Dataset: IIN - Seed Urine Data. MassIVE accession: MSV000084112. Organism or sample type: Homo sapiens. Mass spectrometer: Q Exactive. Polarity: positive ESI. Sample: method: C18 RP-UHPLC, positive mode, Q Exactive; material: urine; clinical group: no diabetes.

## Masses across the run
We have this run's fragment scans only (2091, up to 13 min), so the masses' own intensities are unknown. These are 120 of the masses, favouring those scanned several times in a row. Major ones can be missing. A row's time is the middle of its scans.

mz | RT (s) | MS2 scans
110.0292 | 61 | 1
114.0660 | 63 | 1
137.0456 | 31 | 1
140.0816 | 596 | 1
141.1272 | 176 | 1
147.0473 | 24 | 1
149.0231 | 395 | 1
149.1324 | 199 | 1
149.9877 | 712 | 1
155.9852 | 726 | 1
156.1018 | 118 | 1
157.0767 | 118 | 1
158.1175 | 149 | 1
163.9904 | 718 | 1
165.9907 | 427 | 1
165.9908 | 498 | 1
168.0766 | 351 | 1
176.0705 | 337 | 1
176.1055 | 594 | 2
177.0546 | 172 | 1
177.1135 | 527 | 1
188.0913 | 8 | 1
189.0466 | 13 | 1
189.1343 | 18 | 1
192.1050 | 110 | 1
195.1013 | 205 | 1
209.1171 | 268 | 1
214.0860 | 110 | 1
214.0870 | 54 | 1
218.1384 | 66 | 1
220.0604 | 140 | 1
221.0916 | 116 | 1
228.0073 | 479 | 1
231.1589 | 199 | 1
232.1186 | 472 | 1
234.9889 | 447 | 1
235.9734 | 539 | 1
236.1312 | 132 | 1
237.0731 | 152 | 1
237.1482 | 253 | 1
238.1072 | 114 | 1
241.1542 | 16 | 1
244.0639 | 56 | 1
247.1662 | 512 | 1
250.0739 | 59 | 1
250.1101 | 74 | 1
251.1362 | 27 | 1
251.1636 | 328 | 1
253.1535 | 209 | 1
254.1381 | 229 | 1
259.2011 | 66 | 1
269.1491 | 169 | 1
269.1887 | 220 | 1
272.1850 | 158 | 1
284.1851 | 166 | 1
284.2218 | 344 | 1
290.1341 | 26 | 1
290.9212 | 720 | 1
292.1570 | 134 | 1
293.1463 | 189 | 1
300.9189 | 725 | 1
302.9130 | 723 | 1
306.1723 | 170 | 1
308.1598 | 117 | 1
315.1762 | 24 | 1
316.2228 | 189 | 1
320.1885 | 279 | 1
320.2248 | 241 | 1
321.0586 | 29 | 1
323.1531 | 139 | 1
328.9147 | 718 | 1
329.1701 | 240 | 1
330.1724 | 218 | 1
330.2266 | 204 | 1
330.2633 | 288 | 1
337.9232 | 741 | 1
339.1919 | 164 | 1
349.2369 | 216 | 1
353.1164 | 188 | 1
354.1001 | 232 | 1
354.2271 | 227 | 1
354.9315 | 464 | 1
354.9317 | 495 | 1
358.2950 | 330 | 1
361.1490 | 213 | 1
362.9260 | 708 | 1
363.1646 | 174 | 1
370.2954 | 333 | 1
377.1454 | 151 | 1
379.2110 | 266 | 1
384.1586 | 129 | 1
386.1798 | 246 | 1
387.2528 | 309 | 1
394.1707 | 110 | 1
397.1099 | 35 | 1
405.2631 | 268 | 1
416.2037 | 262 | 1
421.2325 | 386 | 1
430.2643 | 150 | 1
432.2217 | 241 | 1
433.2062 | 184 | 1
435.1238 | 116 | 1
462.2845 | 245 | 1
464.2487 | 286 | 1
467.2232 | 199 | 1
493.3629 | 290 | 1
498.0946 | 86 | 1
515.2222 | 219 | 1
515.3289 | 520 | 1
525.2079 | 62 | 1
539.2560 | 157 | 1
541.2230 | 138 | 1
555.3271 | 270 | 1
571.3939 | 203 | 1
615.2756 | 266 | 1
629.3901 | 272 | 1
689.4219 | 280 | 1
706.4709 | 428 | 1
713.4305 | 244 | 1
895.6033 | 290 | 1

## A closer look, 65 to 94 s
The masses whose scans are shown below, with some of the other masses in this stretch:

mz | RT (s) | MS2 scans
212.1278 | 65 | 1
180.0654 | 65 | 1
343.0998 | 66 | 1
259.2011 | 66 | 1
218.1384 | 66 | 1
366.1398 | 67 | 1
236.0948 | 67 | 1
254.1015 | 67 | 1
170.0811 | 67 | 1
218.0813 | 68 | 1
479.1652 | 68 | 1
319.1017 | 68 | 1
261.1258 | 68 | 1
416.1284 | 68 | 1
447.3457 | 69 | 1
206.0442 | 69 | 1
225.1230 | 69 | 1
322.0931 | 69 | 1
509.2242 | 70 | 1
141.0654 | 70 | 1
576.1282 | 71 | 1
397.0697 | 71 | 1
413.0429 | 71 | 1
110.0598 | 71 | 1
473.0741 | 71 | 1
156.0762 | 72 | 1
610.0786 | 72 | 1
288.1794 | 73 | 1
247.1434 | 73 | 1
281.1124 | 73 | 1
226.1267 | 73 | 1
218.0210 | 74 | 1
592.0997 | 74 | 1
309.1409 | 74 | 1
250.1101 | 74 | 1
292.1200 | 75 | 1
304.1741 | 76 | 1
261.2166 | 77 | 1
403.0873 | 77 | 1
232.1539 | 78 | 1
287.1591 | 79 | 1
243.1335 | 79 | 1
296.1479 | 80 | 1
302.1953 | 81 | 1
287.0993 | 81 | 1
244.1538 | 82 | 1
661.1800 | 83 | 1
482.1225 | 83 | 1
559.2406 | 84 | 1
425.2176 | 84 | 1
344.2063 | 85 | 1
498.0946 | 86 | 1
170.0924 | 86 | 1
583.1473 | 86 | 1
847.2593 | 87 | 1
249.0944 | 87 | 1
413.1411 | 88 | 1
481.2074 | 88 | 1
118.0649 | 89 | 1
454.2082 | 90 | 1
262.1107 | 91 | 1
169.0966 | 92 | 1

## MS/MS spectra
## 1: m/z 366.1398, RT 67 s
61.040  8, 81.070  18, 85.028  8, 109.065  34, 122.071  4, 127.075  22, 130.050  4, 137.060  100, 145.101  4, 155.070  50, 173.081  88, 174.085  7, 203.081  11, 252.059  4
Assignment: C14H24NO10+; most likely C14H20O10 as [M+NH4]+. No structure assigned. (p = 0.76).
Annotated peaks:
- 81.070 C6H9+
- 85.028 C4H5O2+
- 109.065 C7H9O+
- 127.075 C7H11O2+
- 137.060 C8H9O2+
- 155.070 C8H11O3+
- 173.081 C8H13O4+ loss of C6H11NO6

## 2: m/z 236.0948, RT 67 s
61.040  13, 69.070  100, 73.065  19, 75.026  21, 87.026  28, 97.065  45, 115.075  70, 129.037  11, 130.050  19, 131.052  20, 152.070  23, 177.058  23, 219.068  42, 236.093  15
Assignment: C9H18NO4S+; most likely C9H17NO4S as [M+H]+. No structure assigned. (p = 0.98).
Chance of each structure for C9H17NO4S [M+H]+:
- 6-(2-amino-2-carboxyethyl)sulfanylhexanoic acid, NC(CSCCCCCC(=O)O)C(=O)O, p=38%
- not listed, p=62%
Annotated peaks:
- 69.070 C5H9+ loss of C4H9NO4S
- 73.065 C4H9O+ loss of C5H9NO3S
- 75.026 C3H7S+ loss of C6H11NO4
- 87.026 C4H7S+ loss of C5H11NO4
- 97.065 C6H9O+ loss of C3H9NO3S
- 115.075 C6H11O2+ loss of C3H7NO2S
- 129.037 C6H9OS+ loss of C3H9NO3
- 130.050 C5H8NO3+ loss of C4H10OS
- 131.052 C6H11OS+ loss of C3H7NO3
- 152.070 C8H10NO2+
- 177.058 C7H13O3S+ loss of C2H5NO
- 219.068 C9H15O4S+ loss of NH3
- 236.093 precursor

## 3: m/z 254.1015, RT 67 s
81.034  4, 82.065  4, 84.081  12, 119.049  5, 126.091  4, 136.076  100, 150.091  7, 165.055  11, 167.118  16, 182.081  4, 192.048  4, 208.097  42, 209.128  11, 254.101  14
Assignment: Ion formula C12H16NO5+; adduct and structure open. (p = 1.00).
Annotated peaks:
- 82.065 C5H8N+ loss of C7H8O5
- 84.081 C5H10N+ loss of C7H6O5
- 119.049 C8H7O+ loss of C4H9NO4
- 126.091 C7H12NO+ loss of C5H4O4
- 136.076 C8H10NO+ loss of C4H6O4
- 150.091 C9H12NO+ loss of C3H4O4
- 165.055 C9H9O3+ loss of C3H7NO2
- 208.097 C11H14NO3+ loss of CH2O2
- 254.101 precursor

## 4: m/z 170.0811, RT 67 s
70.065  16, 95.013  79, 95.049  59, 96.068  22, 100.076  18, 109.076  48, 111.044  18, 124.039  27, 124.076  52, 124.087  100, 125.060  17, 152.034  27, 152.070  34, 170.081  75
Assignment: C8H12NO3+; most likely C8H11NO3 as [M+H]+. No structure assigned. (p = 0.70).
Chance of each structure for C8H11NO3 [M+H]+:
- 2-[[(2E,4E)-hexa-2,4-dienoyl]amino]acetic acid, CC=CC=CC(=O)NCC(=O)O (in silico), p=11%
- not listed, p=89%
Annotated peaks:
- 70.065 C4H8N+ loss of C4H4O3
- 95.013 C5H3O2+ loss of C3H9NO
- 95.049 C6H7O+ loss of C2H5NO2
- 100.076 C5H10NO+ loss of C3H2O2
- 111.044 C6H7O2+ loss of C2H5NO
- 124.039 C6H6NO2+ loss of C2H6O
- 124.076 C7H10NO+ loss of CH2O2
- 125.060 C7H9O2+ loss of CH3NO
- 152.070 C8H10NO2+ loss of H2O
- 170.081 precursor

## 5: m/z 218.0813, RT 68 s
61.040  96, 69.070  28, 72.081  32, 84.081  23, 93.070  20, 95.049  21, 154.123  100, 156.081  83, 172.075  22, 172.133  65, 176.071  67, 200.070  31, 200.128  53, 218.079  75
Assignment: Precursor loses H2O to 200.070, C2H2O to 176.071, CH2O2 to 172.075. Fragments with one fitting formula: 156.081 C11H10N+, 95.049 C6H7O+, 93.070 C7H9+, 69.070 C5H9+. No confident formula. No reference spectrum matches.

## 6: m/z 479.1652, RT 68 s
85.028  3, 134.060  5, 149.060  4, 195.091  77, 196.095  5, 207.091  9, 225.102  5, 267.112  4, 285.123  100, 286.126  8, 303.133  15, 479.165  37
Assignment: C22H27N2O10+; most likely C22H26N2O10 as [M+H]+. No structure assigned. (p = 0.94).
Chance of each structure for C22H26N2O10 [M+H]+:
- O=C(O)C1OC(OC(CC(O)C(O)CO)c2nccc3c2[nH]c2ccccc23)C(O)C(O)C1O (in silico), p=14%
- O=C(O)C1OC(OC(CC(O)c2nccc3c2[nH]c2ccccc23)C(O)CO)C(O)C(O)C1O (in silico), p=6%
- not listed, p=80%
Annotated peaks:
- 134.060 C8H8NO+
- 195.091 C13H11N2+
- 207.091 C14H11N2+
- 225.102 C14H13N2O+
- 285.123 C16H17N2O3+ loss of C6H10O7
- 303.133 C16H19N2O4+ loss of C6H8O6
- 479.165 precursor

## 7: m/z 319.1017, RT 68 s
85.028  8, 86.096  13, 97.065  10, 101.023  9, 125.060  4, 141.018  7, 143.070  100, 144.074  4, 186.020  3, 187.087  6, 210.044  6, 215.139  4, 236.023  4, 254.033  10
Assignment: Precursor loses C6H8O6 to 143.070. Fragments with one fitting formula: 143.070 C7H11O3+, 101.023 C4H5O3+, 97.065 C6H9O+, 86.096 C5H12N+, 85.028 C4H5O2+. No confident formula. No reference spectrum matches.

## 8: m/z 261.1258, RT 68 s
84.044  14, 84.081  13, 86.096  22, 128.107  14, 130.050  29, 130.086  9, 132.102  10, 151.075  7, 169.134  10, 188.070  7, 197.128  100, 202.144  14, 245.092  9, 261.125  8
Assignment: C11H21N2O3S+; most likely C11H20N2O3S as [M+H]+. No structure assigned. (p = 0.72).
Annotated peaks:
- 84.044 C4H6NO+ loss of C7H15NO2S
- 84.081 C5H10N+ loss of C6H11NO3S
- 86.096 C5H12N+ loss of C6H9NO3S
- 128.107 C7H14NO+ loss of C4H7NO2S
- 130.050 C5H8NO3+ loss of C6H13NS
- 130.086 C6H12NO2+ loss of C5H9NOS
- 132.102 C6H14NO2+ loss of C5H7NOS
- 151.075 C9H11O2+
- 169.134 C9H17N2O+ loss of C2H4O2S
- 197.128 C10H17N2O2+ loss of CH4OS
- 202.144 C10H20NO3+ loss of CHNS
- 261.125 precursor

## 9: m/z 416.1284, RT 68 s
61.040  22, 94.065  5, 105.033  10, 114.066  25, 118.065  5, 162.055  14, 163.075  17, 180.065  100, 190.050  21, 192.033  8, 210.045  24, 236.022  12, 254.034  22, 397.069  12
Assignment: Fragments with one fitting formula: 118.065 C8H8N+, 114.066 C4H8N3O+, 94.065 C6H8N+. No confident formula. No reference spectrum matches.

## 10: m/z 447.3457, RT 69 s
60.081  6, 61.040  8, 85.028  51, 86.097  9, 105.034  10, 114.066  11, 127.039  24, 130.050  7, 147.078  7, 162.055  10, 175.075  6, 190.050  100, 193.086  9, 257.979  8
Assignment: Fragments with one fitting formula: 130.050 C5H8NO3+, 127.039 C6H7O3+, 114.066 C4H8N3O+, 86.097 C5H12N+, 85.028 C4H5O2+, 60.081 C3H10N+. Possible markers: 85.028 (the acylcarnitine marker). No confident formula. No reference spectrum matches.

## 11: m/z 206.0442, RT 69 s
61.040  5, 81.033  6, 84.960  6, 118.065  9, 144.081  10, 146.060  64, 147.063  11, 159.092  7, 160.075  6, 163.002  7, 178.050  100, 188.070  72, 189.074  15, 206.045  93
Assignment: Likely xanthurenic acid, O=C(O)c1cc(O)c2cccc(O)c2n1 (C10H7NO4, [M+H]+). (p = 0.73).
Chance of each structure for C10H7NO4 [M+H]+:
- xanthurenic acid, O=C(O)c1cc(O)c2cccc(O)c2n1, p=73%
- not listed, p=27%
Annotated peaks:
- 81.033 C5H5O+ loss of C5H3NO3
- 118.065 C8H8N+ loss of C2O4
- 178.050 C9H8NO3+ loss of CO
- 206.045 precursor

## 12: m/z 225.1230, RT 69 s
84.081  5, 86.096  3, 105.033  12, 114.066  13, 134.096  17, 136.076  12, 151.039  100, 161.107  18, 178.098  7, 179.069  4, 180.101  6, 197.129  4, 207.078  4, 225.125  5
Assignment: Ion formula C11H17N2O3+; adduct and structure open. (p = 0.90).
Chance of each structure for C11H16N2O3 [M+H]+:
- Butalbital, C=CCC1(CC(C)C)C(=O)NC(=O)NC1=O, p=12%
- Vinbarbital, CCC=C(C)C1(CC)C(=O)NC(=O)NC1=O, p=9%
- Talbutal, C=CCC1(C(C)CC)C(=O)NC(=O)NC1=O, p=3%
- not listed, p=76%
Annotated peaks:
- 84.081 C5H10N+ loss of C6H7NO3
- 105.033 C7H5O+ loss of C4H12N2O2
- 134.096 C9H12N+ loss of C2H5NO3
- 136.076 C8H10NO+ loss of C3H7NO2
- 151.039 C8H7O3+ loss of C3H10N2
- 161.107 C10H13N2+ loss of CH2O2 + H2O
- 180.101 C10H14NO2+ loss of CH3NO
- 197.129 C10H17N2O2+ loss of CO
- 225.125 precursor

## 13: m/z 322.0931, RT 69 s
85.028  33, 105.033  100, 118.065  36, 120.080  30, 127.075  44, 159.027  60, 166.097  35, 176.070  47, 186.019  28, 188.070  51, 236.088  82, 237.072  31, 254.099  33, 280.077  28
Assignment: Fragments with one fitting formula: 127.075 C7H11O2+, 120.080 C8H10N+, 118.065 C8H8N+, 85.028 C4H5O2+. Possible markers: 120.080 (phenylalanine immonium). No confident formula. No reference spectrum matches.

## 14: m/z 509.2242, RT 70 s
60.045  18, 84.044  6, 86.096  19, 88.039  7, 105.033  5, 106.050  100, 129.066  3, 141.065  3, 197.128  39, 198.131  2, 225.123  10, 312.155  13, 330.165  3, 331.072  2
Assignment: Fragments with one fitting formula: 106.050 C3H8NO3+, 88.039 C3H6NO2+, 86.096 C5H12N+, 84.044 C4H6NO+, 60.045 C2H6NO+. Possible markers: 86.096 (leucine or isoleucine immonium). No confident formula. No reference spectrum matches.

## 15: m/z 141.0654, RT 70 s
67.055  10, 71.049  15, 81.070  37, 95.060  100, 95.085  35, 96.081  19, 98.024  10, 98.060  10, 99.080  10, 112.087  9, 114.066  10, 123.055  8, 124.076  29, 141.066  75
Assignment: C6H9N2O2+; most likely C6H8N2O2 as [M+H]+. No structure assigned. (p = 0.90).
Annotated peaks:
- 67.055 C5H7+ loss of CH2N2O2
- 71.049 C4H7O+ loss of C2H2N2O
- 95.060 C5H7N2+ loss of CH2O2
- 98.024 C4H4NO2+ loss of C2H5N
- 98.060 C5H8NO+ loss of HNCO
- 123.055 C6H7N2O+ loss of H2O
- 141.066 precursor

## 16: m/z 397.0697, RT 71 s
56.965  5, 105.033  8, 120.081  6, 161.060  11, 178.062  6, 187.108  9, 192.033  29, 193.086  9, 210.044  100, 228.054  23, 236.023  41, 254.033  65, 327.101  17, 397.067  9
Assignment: Ranked ion formulas (unconfirmed): C16H17N2O8S+, score 0.63. The first would be C16H16N2O8S as [M+H]+. If C16H17N2O8S+: assigned product ions: 254.033 C7H12NO7S+, 236.023 C7H10NO6S+, 210.044 C6H12NO5S+, 193.086 C11H13O3+, 192.033 C6H10NO4S+, 161.060 C10H9O2+, 120.081 C8H10N+, 105.033 C7H5O+. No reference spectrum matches.

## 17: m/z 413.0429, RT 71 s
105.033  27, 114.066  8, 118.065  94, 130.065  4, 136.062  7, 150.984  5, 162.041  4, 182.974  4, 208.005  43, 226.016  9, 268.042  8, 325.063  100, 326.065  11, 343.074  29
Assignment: Likely iron adduct ion: FeC18H17N2O6+. (p = 0.65)

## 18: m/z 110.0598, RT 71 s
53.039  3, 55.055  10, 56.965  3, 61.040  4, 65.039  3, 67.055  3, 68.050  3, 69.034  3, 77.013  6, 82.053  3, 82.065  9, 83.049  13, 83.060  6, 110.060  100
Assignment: Ion formula C6H8NO+; adduct and structure open. (p = 0.98).
Annotated peaks:
- 53.039 C4H5+ loss of C2H3NO
- 55.055 C4H7+ loss of C2HNO
- 65.039 C5H5+ loss of CH3NO
- 67.055 C5H7+ loss of HNCO
- 68.050 C4H6N+ loss of C2H2O
- 69.034 C4H5O+ loss of C2H3N
- 82.065 C5H8N+ loss of CO
- 83.049 C5H7O+ loss of HCN
- 110.060 precursor

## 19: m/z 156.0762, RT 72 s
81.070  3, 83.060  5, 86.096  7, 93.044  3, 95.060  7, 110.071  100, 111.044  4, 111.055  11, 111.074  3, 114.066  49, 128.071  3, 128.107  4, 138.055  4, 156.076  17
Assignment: C6H10N3O2+; most likely C6H9N3O2 as [M+H]+. No structure assigned. (p = 0.98).
Chance of each structure for C6H9N3O2 [M+H]+:
- histidine, NC(Cc1c[nH]cn1)C(=O)O, p=49%
- not listed, p=51%
Annotated peaks:
- 83.060 C4H7N2+ loss of C2H3NO2
- 95.060 C5H7N2+ loss of CH3NO2
- 110.071 C5H8N3+ loss of CH2O2
- 111.055 C5H7N2O+ loss of CH3NO
- 114.066 C4H8N3O+ loss of C2H2O
- 156.076 precursor

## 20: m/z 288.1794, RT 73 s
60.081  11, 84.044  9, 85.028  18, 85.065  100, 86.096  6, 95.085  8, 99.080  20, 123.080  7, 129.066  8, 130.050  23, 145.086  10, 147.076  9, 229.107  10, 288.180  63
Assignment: C14H26NO5+; most likely C14H25NO5 as [M+H]+. No structure assigned. (p = 0.89).
Chance of each structure for C14H25NO5 [M+H]+:
- C[N+](C)(C)CC(CC(=O)[O-])OC(=O)CC1CCCCO1 (in silico), p=9%
- not listed, p=91%
Annotated peaks:
- 60.081 C3H10N+
- 84.044 C4H6NO+
- 85.028 C4H5O2+
- 85.065 C5H9O+
- 86.096 C5H12N+
- 95.085 C7H11+ loss of C7H15NO5
- 99.080 C6H11O+ loss of C8H15NO4
- 123.080 C8H11O+ loss of C6H15NO4
- 130.050 C5H8NO3+ loss of C9H18O2
- 145.086 C7H13O3+ loss of C7H13NO2
- 229.107 C11H17O5+ loss of C3H9N
- 288.180 precursor

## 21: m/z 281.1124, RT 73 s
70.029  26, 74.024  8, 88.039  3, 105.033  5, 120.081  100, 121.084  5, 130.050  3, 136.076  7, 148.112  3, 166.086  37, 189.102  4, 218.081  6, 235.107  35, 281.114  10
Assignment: Ion formula C13H17N2O5+; adduct and structure open. (p = 1.00).
Annotated peaks:
- 70.029 C3H4NO+
- 74.024 C2H4NO2+
- 105.033 C7H5O+ loss of C6H12N2O4
- 120.081 C8H10N+ loss of C5H7NO5
- 136.076 C8H10NO+ loss of C5H7NO4
- 166.086 C9H12NO2+ loss of C4H5NO3
- 189.102 C11H13N2O+ loss of C2H4O4
- 218.081 C12H12NO3+ loss of CH5NO2
- 235.107 C12H15N2O3+ loss of CH2O2
- 281.114 precursor

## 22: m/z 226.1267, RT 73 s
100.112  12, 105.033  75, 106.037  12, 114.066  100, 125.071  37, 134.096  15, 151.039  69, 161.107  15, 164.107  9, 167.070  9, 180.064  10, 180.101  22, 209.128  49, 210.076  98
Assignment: Fragments with one fitting formula: 134.096 C9H12N+, 114.066 C4H8N3O+, 100.112 C6H14N+. No confident formula. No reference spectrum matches.

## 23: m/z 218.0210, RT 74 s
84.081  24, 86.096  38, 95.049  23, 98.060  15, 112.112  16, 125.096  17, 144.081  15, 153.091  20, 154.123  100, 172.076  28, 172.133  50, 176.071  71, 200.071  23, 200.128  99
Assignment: Fragments with one fitting formula: 98.060 C5H8NO+, 95.049 C6H7O+. No confident formula. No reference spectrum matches.

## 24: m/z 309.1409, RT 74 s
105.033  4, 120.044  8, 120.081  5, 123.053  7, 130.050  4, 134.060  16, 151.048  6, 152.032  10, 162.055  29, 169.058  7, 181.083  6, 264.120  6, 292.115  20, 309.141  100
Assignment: Best ion formula, uncertain: C13H22N2NaO5+. (p = 0.61).
Annotated peaks:
- 105.033 C7H5O+
- 120.044 C7H6NO+
- 120.081 C8H10N+ loss of C5H12NNaO5
- 123.053 C4H8N2NaO+ loss of C9H14O4
- 130.050 C5H8NO3+ loss of C8H14NNaO2
- 134.060 C8H8NO+
- 151.048 C5H8N2NaO2+ loss of C8H14O3
- 152.032 C5H7NNaO3+ loss of C8H15NO2
- 162.055 C9H8NO2+
- 169.058 C5H10N2NaO3+ loss of C8H12O2
- 181.083 C8H14NaO3+ loss of C5H8N2O2
- 264.120 C12H19NNaO4+ loss of CH3NO
- 292.115 C13H19NNaO5+ loss of NH3
- 309.141 precursor

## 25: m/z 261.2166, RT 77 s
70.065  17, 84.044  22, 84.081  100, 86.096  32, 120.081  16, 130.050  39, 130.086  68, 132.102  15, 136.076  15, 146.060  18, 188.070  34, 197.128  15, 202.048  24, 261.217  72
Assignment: Ion formula C13H29N2O3+; adduct and structure open. A better scan would help confirm this. (p = 0.96).
Annotated peaks:
- 70.065 C4H8N+ loss of C9H21NO3
- 84.044 C4H6NO+
- 84.081 C5H10N+ loss of C8H19NO3
- 86.096 C5H12N+ loss of C8H17NO3
- 120.081 C8H10N+
- 130.050 C5H8NO3+
- 130.086 C6H12NO2+ loss of C7H17NO
- 132.102 C6H14NO2+ loss of C7H15NO
- 136.076 C8H10NO+
- 261.217 precursor

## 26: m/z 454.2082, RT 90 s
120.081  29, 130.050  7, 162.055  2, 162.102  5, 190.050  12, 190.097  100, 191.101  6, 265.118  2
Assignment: Fragments with one fitting formula: 130.050 C5H8NO3+, 120.081 C8H10N+. Possible markers: 120.081 (phenylalanine immonium). No confident formula. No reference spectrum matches.

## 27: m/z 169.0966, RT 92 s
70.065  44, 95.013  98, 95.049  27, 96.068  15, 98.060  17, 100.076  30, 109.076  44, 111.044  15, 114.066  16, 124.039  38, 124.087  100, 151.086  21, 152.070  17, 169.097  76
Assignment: C8H13N2O2+; most likely C8H12N2O2 as [M+H]+. No structure assigned. (p = 0.88).
Chance of each structure for C8H12N2O2 [M+H]+:
- N-(3-aminopropyl)furan-2-carboxamide, NCCCNC(=O)c1ccco1, p=49%
- not listed, p=51%
Annotated peaks:
- 70.065 C4H8N+ loss of C4H5NO2
- 95.013 C5H3O2+ loss of C3H10N2
- 95.049 C6H7O+ loss of C2H6N2O
- 98.060 C5H8NO+ loss of C3H5NO
- 100.076 C5H10NO+ loss of C3H3NO
- 109.076 C6H9N2+ loss of C2H4O2
- 111.044 C6H7O2+ loss of C2H6N2
- 124.039 C6H6NO2+ loss of C2H7N
- 151.086 C8H11N2O+ loss of H2O
- 152.070 C8H10NO2+ loss of NH3
- 169.097 precursor

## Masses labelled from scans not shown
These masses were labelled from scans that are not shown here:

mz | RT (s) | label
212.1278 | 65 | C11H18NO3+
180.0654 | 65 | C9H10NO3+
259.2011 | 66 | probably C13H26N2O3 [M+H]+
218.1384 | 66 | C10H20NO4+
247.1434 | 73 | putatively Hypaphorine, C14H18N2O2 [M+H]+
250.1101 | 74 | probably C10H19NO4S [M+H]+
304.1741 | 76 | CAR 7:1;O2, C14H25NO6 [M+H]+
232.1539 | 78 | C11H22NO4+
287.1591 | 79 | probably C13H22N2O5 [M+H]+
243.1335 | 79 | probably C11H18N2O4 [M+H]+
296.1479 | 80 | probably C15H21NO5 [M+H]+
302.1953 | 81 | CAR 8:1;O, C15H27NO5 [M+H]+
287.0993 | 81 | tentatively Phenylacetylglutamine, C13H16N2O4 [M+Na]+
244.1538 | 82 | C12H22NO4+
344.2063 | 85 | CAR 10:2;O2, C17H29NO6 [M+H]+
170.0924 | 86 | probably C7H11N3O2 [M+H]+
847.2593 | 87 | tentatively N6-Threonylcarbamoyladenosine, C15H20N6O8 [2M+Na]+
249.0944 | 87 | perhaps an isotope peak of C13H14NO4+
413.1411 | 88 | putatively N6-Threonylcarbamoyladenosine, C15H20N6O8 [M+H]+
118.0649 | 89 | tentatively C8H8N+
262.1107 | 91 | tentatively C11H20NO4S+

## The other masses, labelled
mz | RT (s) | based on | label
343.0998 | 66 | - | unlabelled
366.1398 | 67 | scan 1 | probably C14H20O10 [M+NH4]+
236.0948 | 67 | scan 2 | probably C9H17NO4S [M+H]+
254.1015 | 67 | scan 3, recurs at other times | C12H16NO5+ (perhaps background, or a peak's tail)
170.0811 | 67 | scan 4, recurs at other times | probably C8H11NO3 [M+H]+ (perhaps background, or a peak's tail)
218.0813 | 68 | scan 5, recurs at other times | unlabelled (perhaps background, or a peak's tail)
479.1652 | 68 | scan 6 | probably C22H26N2O10 [M+H]+
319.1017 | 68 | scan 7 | unlabelled
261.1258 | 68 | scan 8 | probably C11H20N2O3S [M+H]+
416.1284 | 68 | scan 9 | unlabelled
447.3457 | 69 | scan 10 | unlabelled
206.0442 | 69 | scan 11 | likely xanthurenic acid, C10H7NO4 [M+H]+
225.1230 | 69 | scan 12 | C11H17N2O3+
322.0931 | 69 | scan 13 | unlabelled
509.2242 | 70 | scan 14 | unlabelled
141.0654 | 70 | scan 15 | probably C6H8N2O2 [M+H]+
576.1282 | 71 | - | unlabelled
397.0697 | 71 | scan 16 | unlabelled
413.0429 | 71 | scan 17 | probably an iron adduct ion
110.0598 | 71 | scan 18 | C6H8NO+
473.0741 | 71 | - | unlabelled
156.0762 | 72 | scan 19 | probably C6H9N3O2 [M+H]+
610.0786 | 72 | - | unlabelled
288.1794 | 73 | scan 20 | probably C14H25NO5 [M+H]+
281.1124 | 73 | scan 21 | C13H17N2O5+
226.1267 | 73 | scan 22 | unlabelled
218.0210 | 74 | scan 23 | unlabelled
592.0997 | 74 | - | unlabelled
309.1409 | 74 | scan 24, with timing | probably [M+Na]+ of the molecule that gives 287.1591 (C13H22N2O5)
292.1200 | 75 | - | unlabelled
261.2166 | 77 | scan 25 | probably C13H29N2O3+
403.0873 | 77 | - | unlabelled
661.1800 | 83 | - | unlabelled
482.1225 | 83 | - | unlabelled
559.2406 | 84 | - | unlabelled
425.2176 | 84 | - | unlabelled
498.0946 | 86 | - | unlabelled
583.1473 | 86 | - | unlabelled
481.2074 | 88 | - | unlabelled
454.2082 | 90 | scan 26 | unlabelled
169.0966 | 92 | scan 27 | probably C8H12N2O2 [M+H]+

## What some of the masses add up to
- At 79 s, 2 masses probably come from one molecule, C13H22N2O5: 287.1591 [M+H]+ and 309.1409 [M+Na]+.